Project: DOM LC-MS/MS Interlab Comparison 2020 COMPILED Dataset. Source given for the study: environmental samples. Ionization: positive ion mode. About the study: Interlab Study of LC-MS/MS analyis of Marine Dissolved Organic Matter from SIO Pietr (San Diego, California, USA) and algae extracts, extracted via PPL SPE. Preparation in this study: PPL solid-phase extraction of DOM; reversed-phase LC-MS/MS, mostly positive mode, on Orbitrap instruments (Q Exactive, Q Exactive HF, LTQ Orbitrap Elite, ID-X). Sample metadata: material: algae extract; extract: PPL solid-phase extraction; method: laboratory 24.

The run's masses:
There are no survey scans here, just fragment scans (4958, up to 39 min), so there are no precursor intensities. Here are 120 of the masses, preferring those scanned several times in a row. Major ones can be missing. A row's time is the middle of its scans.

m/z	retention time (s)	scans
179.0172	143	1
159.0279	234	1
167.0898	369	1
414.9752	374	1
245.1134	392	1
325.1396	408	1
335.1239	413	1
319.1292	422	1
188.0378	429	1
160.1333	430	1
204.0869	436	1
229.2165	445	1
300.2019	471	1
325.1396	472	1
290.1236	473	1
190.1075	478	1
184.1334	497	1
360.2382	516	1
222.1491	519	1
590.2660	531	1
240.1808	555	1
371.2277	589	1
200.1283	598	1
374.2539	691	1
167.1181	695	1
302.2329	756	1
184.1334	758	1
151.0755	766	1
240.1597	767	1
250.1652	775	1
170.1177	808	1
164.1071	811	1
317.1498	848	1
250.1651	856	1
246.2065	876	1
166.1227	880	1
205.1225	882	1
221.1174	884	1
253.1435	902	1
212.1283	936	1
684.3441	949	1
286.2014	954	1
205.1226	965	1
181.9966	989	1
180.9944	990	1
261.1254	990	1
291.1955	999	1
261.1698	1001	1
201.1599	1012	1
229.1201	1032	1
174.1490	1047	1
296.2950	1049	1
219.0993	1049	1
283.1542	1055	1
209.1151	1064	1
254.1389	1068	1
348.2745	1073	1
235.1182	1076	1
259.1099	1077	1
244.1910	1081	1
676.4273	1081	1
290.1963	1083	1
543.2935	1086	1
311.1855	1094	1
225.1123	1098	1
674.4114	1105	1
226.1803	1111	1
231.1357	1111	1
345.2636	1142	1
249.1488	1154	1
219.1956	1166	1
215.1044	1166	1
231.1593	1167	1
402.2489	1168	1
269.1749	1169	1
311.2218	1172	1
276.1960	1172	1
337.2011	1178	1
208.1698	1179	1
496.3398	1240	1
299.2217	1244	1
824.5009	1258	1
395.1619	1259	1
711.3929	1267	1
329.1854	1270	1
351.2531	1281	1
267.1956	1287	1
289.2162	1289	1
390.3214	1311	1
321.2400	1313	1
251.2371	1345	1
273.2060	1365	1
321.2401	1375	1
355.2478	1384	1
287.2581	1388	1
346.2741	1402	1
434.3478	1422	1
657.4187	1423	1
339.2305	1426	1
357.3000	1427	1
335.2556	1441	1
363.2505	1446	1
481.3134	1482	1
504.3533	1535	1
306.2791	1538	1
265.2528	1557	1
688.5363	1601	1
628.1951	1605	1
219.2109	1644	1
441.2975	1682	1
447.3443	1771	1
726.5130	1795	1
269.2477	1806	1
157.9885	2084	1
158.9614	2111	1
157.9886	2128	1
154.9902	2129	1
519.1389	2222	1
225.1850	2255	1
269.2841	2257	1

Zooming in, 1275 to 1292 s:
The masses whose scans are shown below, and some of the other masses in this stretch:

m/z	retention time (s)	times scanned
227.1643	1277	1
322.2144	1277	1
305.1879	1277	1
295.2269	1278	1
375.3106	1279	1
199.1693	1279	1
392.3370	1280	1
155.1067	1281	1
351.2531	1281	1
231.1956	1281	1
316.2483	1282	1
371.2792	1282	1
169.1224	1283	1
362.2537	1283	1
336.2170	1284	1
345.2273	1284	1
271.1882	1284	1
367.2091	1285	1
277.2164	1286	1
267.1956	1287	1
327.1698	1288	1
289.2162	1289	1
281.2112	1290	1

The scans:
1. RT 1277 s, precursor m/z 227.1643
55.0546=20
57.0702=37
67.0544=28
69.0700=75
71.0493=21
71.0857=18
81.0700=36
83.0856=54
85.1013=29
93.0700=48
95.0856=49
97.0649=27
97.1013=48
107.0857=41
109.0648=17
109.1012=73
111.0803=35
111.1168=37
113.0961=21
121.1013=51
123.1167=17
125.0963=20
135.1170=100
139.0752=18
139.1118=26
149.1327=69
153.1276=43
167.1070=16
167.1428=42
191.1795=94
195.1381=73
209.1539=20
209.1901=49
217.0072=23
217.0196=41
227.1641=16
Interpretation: Composition C13H23O3+; not identified further.
Peak assignments: 55.0546: C4H7+ | 57.0702: C4H9+ | 67.0544: C5H7+ | 69.0700: C5H9+ | 71.0493: C4H7O+ | 71.0857: C5H11+ | 81.0700: C6H9+ | 83.0856: C6H11+ | 85.1013: C6H13+ | 93.0700: C7H9+ | 95.0856: C7H11+ | 97.0649: C6H9O+ | 97.1013: C7H13+ | 107.0857: C8H11+ | 109.0648: C7H9O+ | 109.1012: C8H13+ | 111.0803: C7H11O+ | 111.1168: C8H15+ | 113.0961: C7H13O+ | 123.1167: C9H15+ | 125.0963: C8H13O+ | 135.1170: C10H15+ | 139.0752: C8H11O2+ | 139.1118: C9H15O+ | 149.1327: C11H17+ | 153.1276: C10H17O+ | 167.1070: C10H15O2+ | 167.1428: C11H19O+ | 195.1381: C12H19O2+ | 209.1539: C13H21O2+ | 227.1641: C13H23O3+ (precursor)

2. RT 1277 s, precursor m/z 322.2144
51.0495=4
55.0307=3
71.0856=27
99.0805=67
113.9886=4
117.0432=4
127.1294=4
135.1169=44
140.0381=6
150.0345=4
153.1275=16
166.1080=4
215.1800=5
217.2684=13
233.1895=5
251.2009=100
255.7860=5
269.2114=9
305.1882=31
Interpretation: Mass differences fit NH3 to 305.1882. Candidate ion formulas, none certain: C15H33NO4P+ 0.75. Under C15H33NO4P+: fragment formulas: 305.1882 C15H30O4P+, 153.1275 C10H17O+, 135.1169 C10H15+, 99.0805 C6H11O+, 71.0856 C5H11+. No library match.

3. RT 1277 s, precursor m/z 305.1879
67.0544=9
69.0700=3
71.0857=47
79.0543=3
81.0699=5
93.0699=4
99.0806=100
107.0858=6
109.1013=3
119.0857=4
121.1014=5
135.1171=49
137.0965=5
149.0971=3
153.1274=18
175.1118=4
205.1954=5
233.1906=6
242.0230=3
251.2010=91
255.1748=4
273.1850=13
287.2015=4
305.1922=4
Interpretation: By mass alone: 153.1274 C10H17O+, 137.0965 C9H13O+, 135.1171 C10H15+, 107.0858 C8H11+, 99.0806 C6H11O+, 81.0699 C6H9+, 71.0857 C5H11+, 67.0544 C5H7+. No formula scored well. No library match.

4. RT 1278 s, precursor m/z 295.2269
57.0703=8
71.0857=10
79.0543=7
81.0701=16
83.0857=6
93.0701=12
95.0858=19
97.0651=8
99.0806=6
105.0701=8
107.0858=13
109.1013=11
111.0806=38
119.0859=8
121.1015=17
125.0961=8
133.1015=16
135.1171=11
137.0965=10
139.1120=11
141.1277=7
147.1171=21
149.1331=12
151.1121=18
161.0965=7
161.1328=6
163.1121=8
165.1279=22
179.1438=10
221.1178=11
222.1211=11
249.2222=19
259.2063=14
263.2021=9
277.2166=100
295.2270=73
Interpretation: Composition C18H31O3+; not identified further.
Peak assignments: 57.0703: C4H9+ | 71.0857: C5H11+ | 79.0543: C6H7+ | 81.0701: C6H9+ | 83.0857: C6H11+ | 93.0701: C7H9+ | 95.0858: C7H11+ | 97.0651: C6H9O+ | 99.0806: C6H11O+ | 105.0701: C8H9+ | 107.0858: C8H11+ | 109.1013: C8H13+ | 111.0806: C7H11O+ | 119.0859: C9H11+ | 125.0961: C8H13O+ | 133.1015: C10H13+ | 135.1171: C10H15+ | 137.0965: C9H13O+ | 139.1120: C9H15O+ | 141.1277: C9H17O+ | 147.1171: C11H15+ | 149.1331: C11H17+ | 151.1121: C10H15O+ | 161.0965: C11H13O+ | 161.1328: C12H17+ | 163.1121: C11H15O+ | 165.1279: C11H17O+ | 179.1438: C12H19O+ | 249.2222: C17H29O+ | 259.2063: C18H27O+ | 277.2166: C18H29O2+ | 295.2270: C18H31O3+ (precursor)

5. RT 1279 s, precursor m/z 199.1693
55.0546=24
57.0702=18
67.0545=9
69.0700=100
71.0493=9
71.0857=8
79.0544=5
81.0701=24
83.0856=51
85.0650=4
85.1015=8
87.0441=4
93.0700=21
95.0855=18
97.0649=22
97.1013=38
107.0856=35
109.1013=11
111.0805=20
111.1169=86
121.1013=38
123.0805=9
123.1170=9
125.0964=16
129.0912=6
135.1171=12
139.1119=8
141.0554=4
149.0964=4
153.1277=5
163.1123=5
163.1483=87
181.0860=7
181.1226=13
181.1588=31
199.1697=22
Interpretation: Likely formula C12H22O2 ([M+H]+, ion C12H23O2+).
Peak assignments: 55.0546: C4H7+ | 57.0702: C4H9+ | 67.0545: C5H7+ | 69.0700: C5H9+ | 71.0493: C4H7O+ | 71.0857: C5H11+ | 79.0544: C6H7+ | 81.0701: C6H9+ | 83.0856: C6H11+ | 85.0650: C5H9O+ | 85.1015: C6H13+ | 87.0441: C4H7O2+ | 93.0700: C7H9+ | 95.0855: C7H11+ | 97.0649: C6H9O+ | 97.1013: C7H13+ | 107.0856: C8H11+ | 109.1013: C8H13+ | 111.0805: C7H11O+ | 111.1169: C8H15+ | 123.1170: C9H15+ | 125.0964: C8H13O+ | 129.0912: C7H13O2+ | 135.1171: C10H15+ | 139.1119: C9H15O+ | 153.1277: C10H17O+ | 163.1483: C12H19+ | 181.1588: C12H21O+ | 199.1697: C12H23O2+ (precursor)

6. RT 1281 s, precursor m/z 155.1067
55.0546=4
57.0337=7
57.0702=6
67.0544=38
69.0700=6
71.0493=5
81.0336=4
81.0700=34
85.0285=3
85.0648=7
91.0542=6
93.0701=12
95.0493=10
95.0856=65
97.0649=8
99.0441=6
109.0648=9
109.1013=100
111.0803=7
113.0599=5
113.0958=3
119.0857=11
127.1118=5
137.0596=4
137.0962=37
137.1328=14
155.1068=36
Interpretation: Likely formula C9H14O2 ([M+H]+, ion C9H15O2+).
Ranked candidates for C9H14O2 [M+H]+: 5-pent-1-enyloxolan-2-one, CCCC=CC1CCC(=O)O1, p=18% | not listed, p=82%
Peak assignments: 55.0546: C4H7+ | 57.0337: C3H5O+ | 57.0702: C4H9+ | 67.0544: C5H7+ | 69.0700: C5H9+ | 71.0493: C4H7O+ | 81.0336: C5H5O+ | 81.0700: C6H9+ | 85.0648: C5H9O+ | 91.0542: C7H7+ | 93.0701: C7H9+ | 95.0493: C6H7O+ | 95.0856: C7H11+ | 97.0649: C6H9O+ | 99.0441: C5H7O2+ | 109.0648: C7H9O+ | 109.1013: C8H13+ | 111.0803: C7H11O+ | 113.0599: C6H9O2+ | 119.0857: C9H11+ | 127.1118: C8H15O+ | 137.0962: C9H13O+ | 155.1068: C9H15O2+ (precursor)

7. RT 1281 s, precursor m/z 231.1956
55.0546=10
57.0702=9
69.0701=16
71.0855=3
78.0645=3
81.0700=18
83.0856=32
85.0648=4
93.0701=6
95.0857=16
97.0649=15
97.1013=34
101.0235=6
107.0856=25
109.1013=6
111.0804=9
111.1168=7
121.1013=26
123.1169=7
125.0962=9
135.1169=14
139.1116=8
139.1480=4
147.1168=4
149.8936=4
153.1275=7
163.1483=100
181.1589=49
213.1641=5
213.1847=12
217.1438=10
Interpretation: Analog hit: 12-Hydroxy lauric acid | O=C(O)CCCCCCCCCCCO | [M+H]+ | delta +14.0157 | +CH2. 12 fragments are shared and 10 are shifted. Likely C13H26O3, observed as [M+H]+. Likely change: one more CH2 (methylated form or homolog). The link is tentative.
Peak assignments: 55.0546: C4H7+ | 57.0702: C4H9+ | 69.0701: C5H9+ | 71.0855: C5H11+ | 81.0700: C6H9+ | 83.0856: C6H11+ | 85.0648: C5H9O+ | 93.0701: C7H9+ | 95.0857: C7H11+ | 97.0649: C6H9O+ | 97.1013: C7H13+ | 107.0856: C8H11+ | 109.1013: C8H13+ | 111.0804: C7H11O+ | 111.1168: C8H15+ | 123.1169: C9H15+ | 125.0962: C8H13O+ | 135.1169: C10H15+ | 139.1480: C10H19+ | 153.1275: C10H17O+ | 163.1483: C12H19+ | 181.1589: C12H21O+ | 213.1847: C13H25O2+

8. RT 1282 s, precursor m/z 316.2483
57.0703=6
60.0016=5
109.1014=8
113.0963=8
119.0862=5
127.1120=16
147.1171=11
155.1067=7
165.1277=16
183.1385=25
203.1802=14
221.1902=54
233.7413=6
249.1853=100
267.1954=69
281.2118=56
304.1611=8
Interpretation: Composition C17H34NO4+; not identified further.
Peak assignments: 57.0703: C4H9+ | 109.1014: C8H13+ | 113.0963: C7H13O+ | 119.0862: C9H11+ | 127.1120: C8H15O+ | 147.1171: C11H15+ | 155.1067: C9H15O2+ | 165.1277: C11H17O+ | 183.1385: C11H19O2+ | 203.1802: C15H23+ | 221.1902: C15H25O+ | 249.1853: C16H25O2+ | 267.1954: C16H27O3+ | 281.2118: C17H29O3+

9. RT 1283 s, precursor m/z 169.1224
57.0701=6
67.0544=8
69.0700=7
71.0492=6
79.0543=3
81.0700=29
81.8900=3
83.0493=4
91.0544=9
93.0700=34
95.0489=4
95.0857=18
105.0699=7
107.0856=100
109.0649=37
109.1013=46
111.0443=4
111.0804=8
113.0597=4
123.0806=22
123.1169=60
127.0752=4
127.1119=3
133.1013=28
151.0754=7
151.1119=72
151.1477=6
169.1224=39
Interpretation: Likely formula C10H16O2 ([M+H]+, ion C10H17O2+).
Peak assignments: 57.0701: C4H9+ | 67.0544: C5H7+ | 69.0700: C5H9+ | 71.0492: C4H7O+ | 81.0700: C6H9+ | 91.0544: C7H7+ | 93.0700: C7H9+ | 95.0857: C7H11+ | 105.0699: C8H9+ | 107.0856: C8H11+ | 109.0649: C7H9O+ | 109.1013: C8H13+ | 111.0443: C6H7O2+ | 111.0804: C7H11O+ | 113.0597: C6H9O2+ | 123.0806: C8H11O+ | 123.1169: C9H15+ | 127.0752: C7H11O2+ | 133.1013: C10H13+ | 151.1119: C10H15O+ | 169.1224: C10H17O2+ (precursor)

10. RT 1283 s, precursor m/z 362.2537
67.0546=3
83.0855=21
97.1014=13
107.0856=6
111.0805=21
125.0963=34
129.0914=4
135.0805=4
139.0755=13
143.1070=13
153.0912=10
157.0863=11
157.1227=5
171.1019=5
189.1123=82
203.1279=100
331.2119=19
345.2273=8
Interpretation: Likely formula C18H32O6 ([M+NH4]+, ion C18H36NO6+). Class: Fatty Acyls.
Peak assignments: 83.0855: C6H11+ | 97.1014: C7H13+ | 107.0856: C8H11+ | 111.0805: C7H11O+ | 125.0963: C8H13O+ | 139.0755: C8H11O2+ | 143.1070: C8H15O2+ | 153.0912: C9H13O2+ | 157.0863: C8H13O3+ | 157.1227: C9H17O2+ | 171.1019: C9H15O3+ | 189.1123: C9H17O4+ | 203.1279: C10H19O4+ | 331.2119: C17H31O6+ | 345.2273: C18H33O6+

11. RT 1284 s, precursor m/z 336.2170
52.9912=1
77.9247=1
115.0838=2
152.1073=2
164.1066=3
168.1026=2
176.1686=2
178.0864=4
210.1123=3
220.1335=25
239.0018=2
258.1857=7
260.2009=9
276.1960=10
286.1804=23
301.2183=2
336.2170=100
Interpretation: Composition C19H30NO4+; not identified further.
Peak assignments: 152.1073: C9H14NO+ | 164.1066: C10H14NO+ | 168.1026: C9H14NO2+ | 178.0864: C10H12NO2+ | 210.1123: C11H16NO3+ | 220.1335: C13H18NO2+ | 258.1857: C17H24NO+ | 260.2009: C17H26NO+ | 276.1960: C17H26NO2+ | 286.1804: C18H24NO2+ | 336.2170: C19H30NO4+ (precursor)

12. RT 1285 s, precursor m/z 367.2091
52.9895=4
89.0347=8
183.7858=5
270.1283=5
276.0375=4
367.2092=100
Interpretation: Appears at about the same time as scan 10, and together they fit one molecule, C18H32O6, as [M+NH4]+ there and [M+Na]+ here. That would make the ion C18H32NaO6+.

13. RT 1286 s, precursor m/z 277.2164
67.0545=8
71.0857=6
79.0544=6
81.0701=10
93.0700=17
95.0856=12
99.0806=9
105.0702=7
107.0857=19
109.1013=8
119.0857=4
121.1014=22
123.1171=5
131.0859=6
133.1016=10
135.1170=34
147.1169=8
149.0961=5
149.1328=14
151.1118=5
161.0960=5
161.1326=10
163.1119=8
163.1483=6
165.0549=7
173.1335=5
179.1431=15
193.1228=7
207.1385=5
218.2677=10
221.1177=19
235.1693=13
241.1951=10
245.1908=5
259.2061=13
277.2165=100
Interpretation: Tentative composition C18H29O2+. Possibly formed in the source.
Peak assignments: 67.0545: C5H7+ | 71.0857: C5H11+ | 79.0544: C6H7+ | 81.0701: C6H9+ | 93.0700: C7H9+ | 95.0856: C7H11+ | 99.0806: C6H11O+ | 105.0702: C8H9+ | 107.0857: C8H11+ | 109.1013: C8H13+ | 119.0857: C9H11+ | 123.1171: C9H15+ | 131.0859: C10H11+ | 133.1016: C10H13+ | 135.1170: C10H15+ | 147.1169: C11H15+ | 149.0961: C10H13O+ | 149.1328: C11H17+ | 151.1118: C10H15O+ | 161.0960: C11H13O+ | 161.1326: C12H17+ | 163.1119: C11H15O+ | 163.1483: C12H19+ | 173.1335: C13H17+ | 179.1431: C12H19O+ | 193.1228: C12H17O2+ | 207.1385: C13H19O2+ | 235.1693: C15H23O2+ | 241.1951: C18H25+ | 245.1908: C17H25O+ | 259.2061: C18H27O+ | 277.2165: C18H29O2+ (precursor)

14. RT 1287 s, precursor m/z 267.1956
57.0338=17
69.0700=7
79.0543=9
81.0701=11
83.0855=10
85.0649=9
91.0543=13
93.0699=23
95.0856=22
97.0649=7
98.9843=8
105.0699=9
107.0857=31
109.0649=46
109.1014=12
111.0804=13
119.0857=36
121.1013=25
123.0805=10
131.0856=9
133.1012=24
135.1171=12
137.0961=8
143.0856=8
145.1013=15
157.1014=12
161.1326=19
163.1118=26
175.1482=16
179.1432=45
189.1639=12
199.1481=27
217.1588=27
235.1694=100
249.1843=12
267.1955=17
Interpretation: Composition C16H27O3+; not identified further.
Peak assignments: 57.0338: C3H5O+ | 69.0700: C5H9+ | 79.0543: C6H7+ | 81.0701: C6H9+ | 83.0855: C6H11+ | 85.0649: C5H9O+ | 91.0543: C7H7+ | 93.0699: C7H9+ | 95.0856: C7H11+ | 97.0649: C6H9O+ | 105.0699: C8H9+ | 107.0857: C8H11+ | 109.0649: C7H9O+ | 109.1014: C8H13+ | 111.0804: C7H11O+ | 119.0857: C9H11+ | 123.0805: C8H11O+ | 131.0856: C10H11+ | 133.1012: C10H13+ | 135.1171: C10H15+ | 137.0961: C9H13O+ | 143.0856: C11H11+ | 145.1013: C11H13+ | 161.1326: C12H17+ | 163.1118: C11H15O+ | 175.1482: C13H19+ | 179.1432: C12H19O+ | 189.1639: C14H21+ | 199.1481: C15H19+ | 217.1588: C15H21O+ | 235.1694: C15H23O2+ | 249.1843: C16H25O2+ | 267.1955: C16H27O3+ (precursor)

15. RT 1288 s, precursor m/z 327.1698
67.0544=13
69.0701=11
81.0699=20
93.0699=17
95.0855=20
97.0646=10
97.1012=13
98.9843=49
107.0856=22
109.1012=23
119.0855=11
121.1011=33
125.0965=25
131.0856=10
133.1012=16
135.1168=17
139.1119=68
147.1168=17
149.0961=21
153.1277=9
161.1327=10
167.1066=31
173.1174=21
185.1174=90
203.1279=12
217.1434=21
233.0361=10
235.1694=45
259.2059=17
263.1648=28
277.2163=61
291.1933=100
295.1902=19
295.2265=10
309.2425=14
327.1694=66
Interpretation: Mass differences fit HCl to 291.1933. By mass alone: 173.1174 C9H17O3+, 161.1327 C12H17+, 153.1277 C10H17O+, 149.0961 C10H13O+, 147.1168 C11H15+, 139.1119 C9H15O+, 135.1168 C10H15+, 133.1012 C10H13+, 131.0856 C10H11+, 125.0965 C8H13O+, 119.0855 C9H11+, 109.1012 C8H13+, 107.0856 C8H11+, 97.1012 C7H13+, 97.0646 C6H9O+, 95.0855 C7H11+, 93.0699 C7H9+, 81.0699 C6H9+, 69.0701 C5H9+, 67.0544 C5H7+. No formula scored well. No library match.

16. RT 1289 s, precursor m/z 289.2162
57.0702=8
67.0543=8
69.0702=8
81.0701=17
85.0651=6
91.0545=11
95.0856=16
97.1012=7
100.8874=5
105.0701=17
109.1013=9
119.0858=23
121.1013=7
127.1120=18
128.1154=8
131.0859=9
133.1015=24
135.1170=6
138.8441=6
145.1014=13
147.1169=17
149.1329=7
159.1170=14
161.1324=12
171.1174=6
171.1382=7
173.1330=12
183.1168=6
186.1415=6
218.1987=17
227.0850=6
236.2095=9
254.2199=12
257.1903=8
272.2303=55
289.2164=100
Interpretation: Composition C19H29O2+; not identified further.
Peak assignments: 57.0702: C4H9+ | 67.0543: C5H7+ | 69.0702: C5H9+ | 81.0701: C6H9+ | 85.0651: C5H9O+ | 91.0545: C7H7+ | 95.0856: C7H11+ | 97.1012: C7H13+ | 105.0701: C8H9+ | 109.1013: C8H13+ | 119.0858: C9H11+ | 127.1120: C8H15O+ | 131.0859: C10H11+ | 133.1015: C10H13+ | 135.1170: C10H15+ | 145.1014: C11H13+ | 147.1169: C11H15+ | 149.1329: C11H17+ | 159.1170: C12H15+ | 161.1324: C12H17+ | 171.1174: C13H15+ | 171.1382: C10H19O2+ | 173.1330: C13H17+ | 186.1415: C14H18+• | 257.1903: C18H25O+ | 289.2164: C19H29O2+ (precursor)

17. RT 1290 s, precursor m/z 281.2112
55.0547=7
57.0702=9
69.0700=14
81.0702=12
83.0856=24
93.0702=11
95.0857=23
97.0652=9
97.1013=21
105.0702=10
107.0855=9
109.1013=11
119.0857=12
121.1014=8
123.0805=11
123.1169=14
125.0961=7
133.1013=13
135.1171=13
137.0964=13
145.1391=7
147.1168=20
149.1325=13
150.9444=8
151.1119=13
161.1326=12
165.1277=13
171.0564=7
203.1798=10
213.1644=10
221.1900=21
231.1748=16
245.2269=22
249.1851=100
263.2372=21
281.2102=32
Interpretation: Composition C17H29O3+; not identified further.
Peak assignments: 55.0547: C4H7+ | 57.0702: C4H9+ | 69.0700: C5H9+ | 81.0702: C6H9+ | 83.0856: C6H11+ | 93.0702: C7H9+ | 95.0857: C7H11+ | 97.0652: C6H9O+ | 97.1013: C7H13+ | 105.0702: C8H9+ | 107.0855: C8H11+ | 109.1013: C8H13+ | 119.0857: C9H11+ | 123.0805: C8H11O+ | 123.1169: C9H15+ | 125.0961: C8H13O+ | 133.1013: C10H13+ | 135.1171: C10H15+ | 137.0964: C9H13O+ | 147.1168: C11H15+ | 149.1325: C11H17+ | 151.1119: C10H15O+ | 161.1326: C12H17+ | 165.1277: C11H17O+ | 203.1798: C15H23+ | 213.1644: C16H21+ | 221.1900: C15H25O+ | 231.1748: C16H23O+ | 249.1851: C16H25O2+ | 281.2102: C17H29O3+ (precursor)

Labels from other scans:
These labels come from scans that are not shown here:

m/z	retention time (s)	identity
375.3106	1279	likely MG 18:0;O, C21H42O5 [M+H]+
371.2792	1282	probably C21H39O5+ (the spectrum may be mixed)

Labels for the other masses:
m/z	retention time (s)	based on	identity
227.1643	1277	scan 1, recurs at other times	C13H23O3+ (perhaps background, or a peak's tail)
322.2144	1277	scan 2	unassigned
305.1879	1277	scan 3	unassigned
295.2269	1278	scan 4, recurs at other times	C18H31O3+ (perhaps background, or a peak's tail)
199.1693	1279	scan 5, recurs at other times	probably C12H22O2 [M+H]+ (perhaps background, or a peak's tail)
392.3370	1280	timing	probably [M+NH4]+ of the molecule that gives 375.3106 (likely MG 18:0;O)
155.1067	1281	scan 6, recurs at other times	probably C9H14O2 [M+H]+ (perhaps background, or a peak's tail)
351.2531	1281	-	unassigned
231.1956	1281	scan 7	probably C13H26O3 [M+H]+
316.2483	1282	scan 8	C17H34NO4+
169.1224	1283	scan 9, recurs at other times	probably C10H16O2 [M+H]+ (perhaps background, or a peak's tail)
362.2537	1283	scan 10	probably C18H32O6 [M+NH4]+
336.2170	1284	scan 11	C19H30NO4+
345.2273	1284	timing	probably [M+H]+ of the molecule that gives 362.2537 (C18H32O6)
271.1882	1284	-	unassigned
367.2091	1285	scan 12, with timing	probably [M+Na]+ of the molecule that gives 362.2537 (C18H32O6)
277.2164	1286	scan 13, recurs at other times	tentatively C18H29O2+ (perhaps background, or a peak's tail)
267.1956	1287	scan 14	C16H27O3+
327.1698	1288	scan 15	unassigned
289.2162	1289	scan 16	C19H29O2+
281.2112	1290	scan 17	C17H29O3+

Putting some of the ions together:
- At 1279 s, 2 masses probably come from one molecule, likely MG 18:0;O (C21H42O5): 375.3106 [M+H]+ and 392.3370 [M+NH4]+.
- At 1283 s, 3 masses probably come from one molecule, C18H32O6: 362.2537 [M+NH4]+, 345.2273 [M+H]+ and 367.2091 [M+Na]+.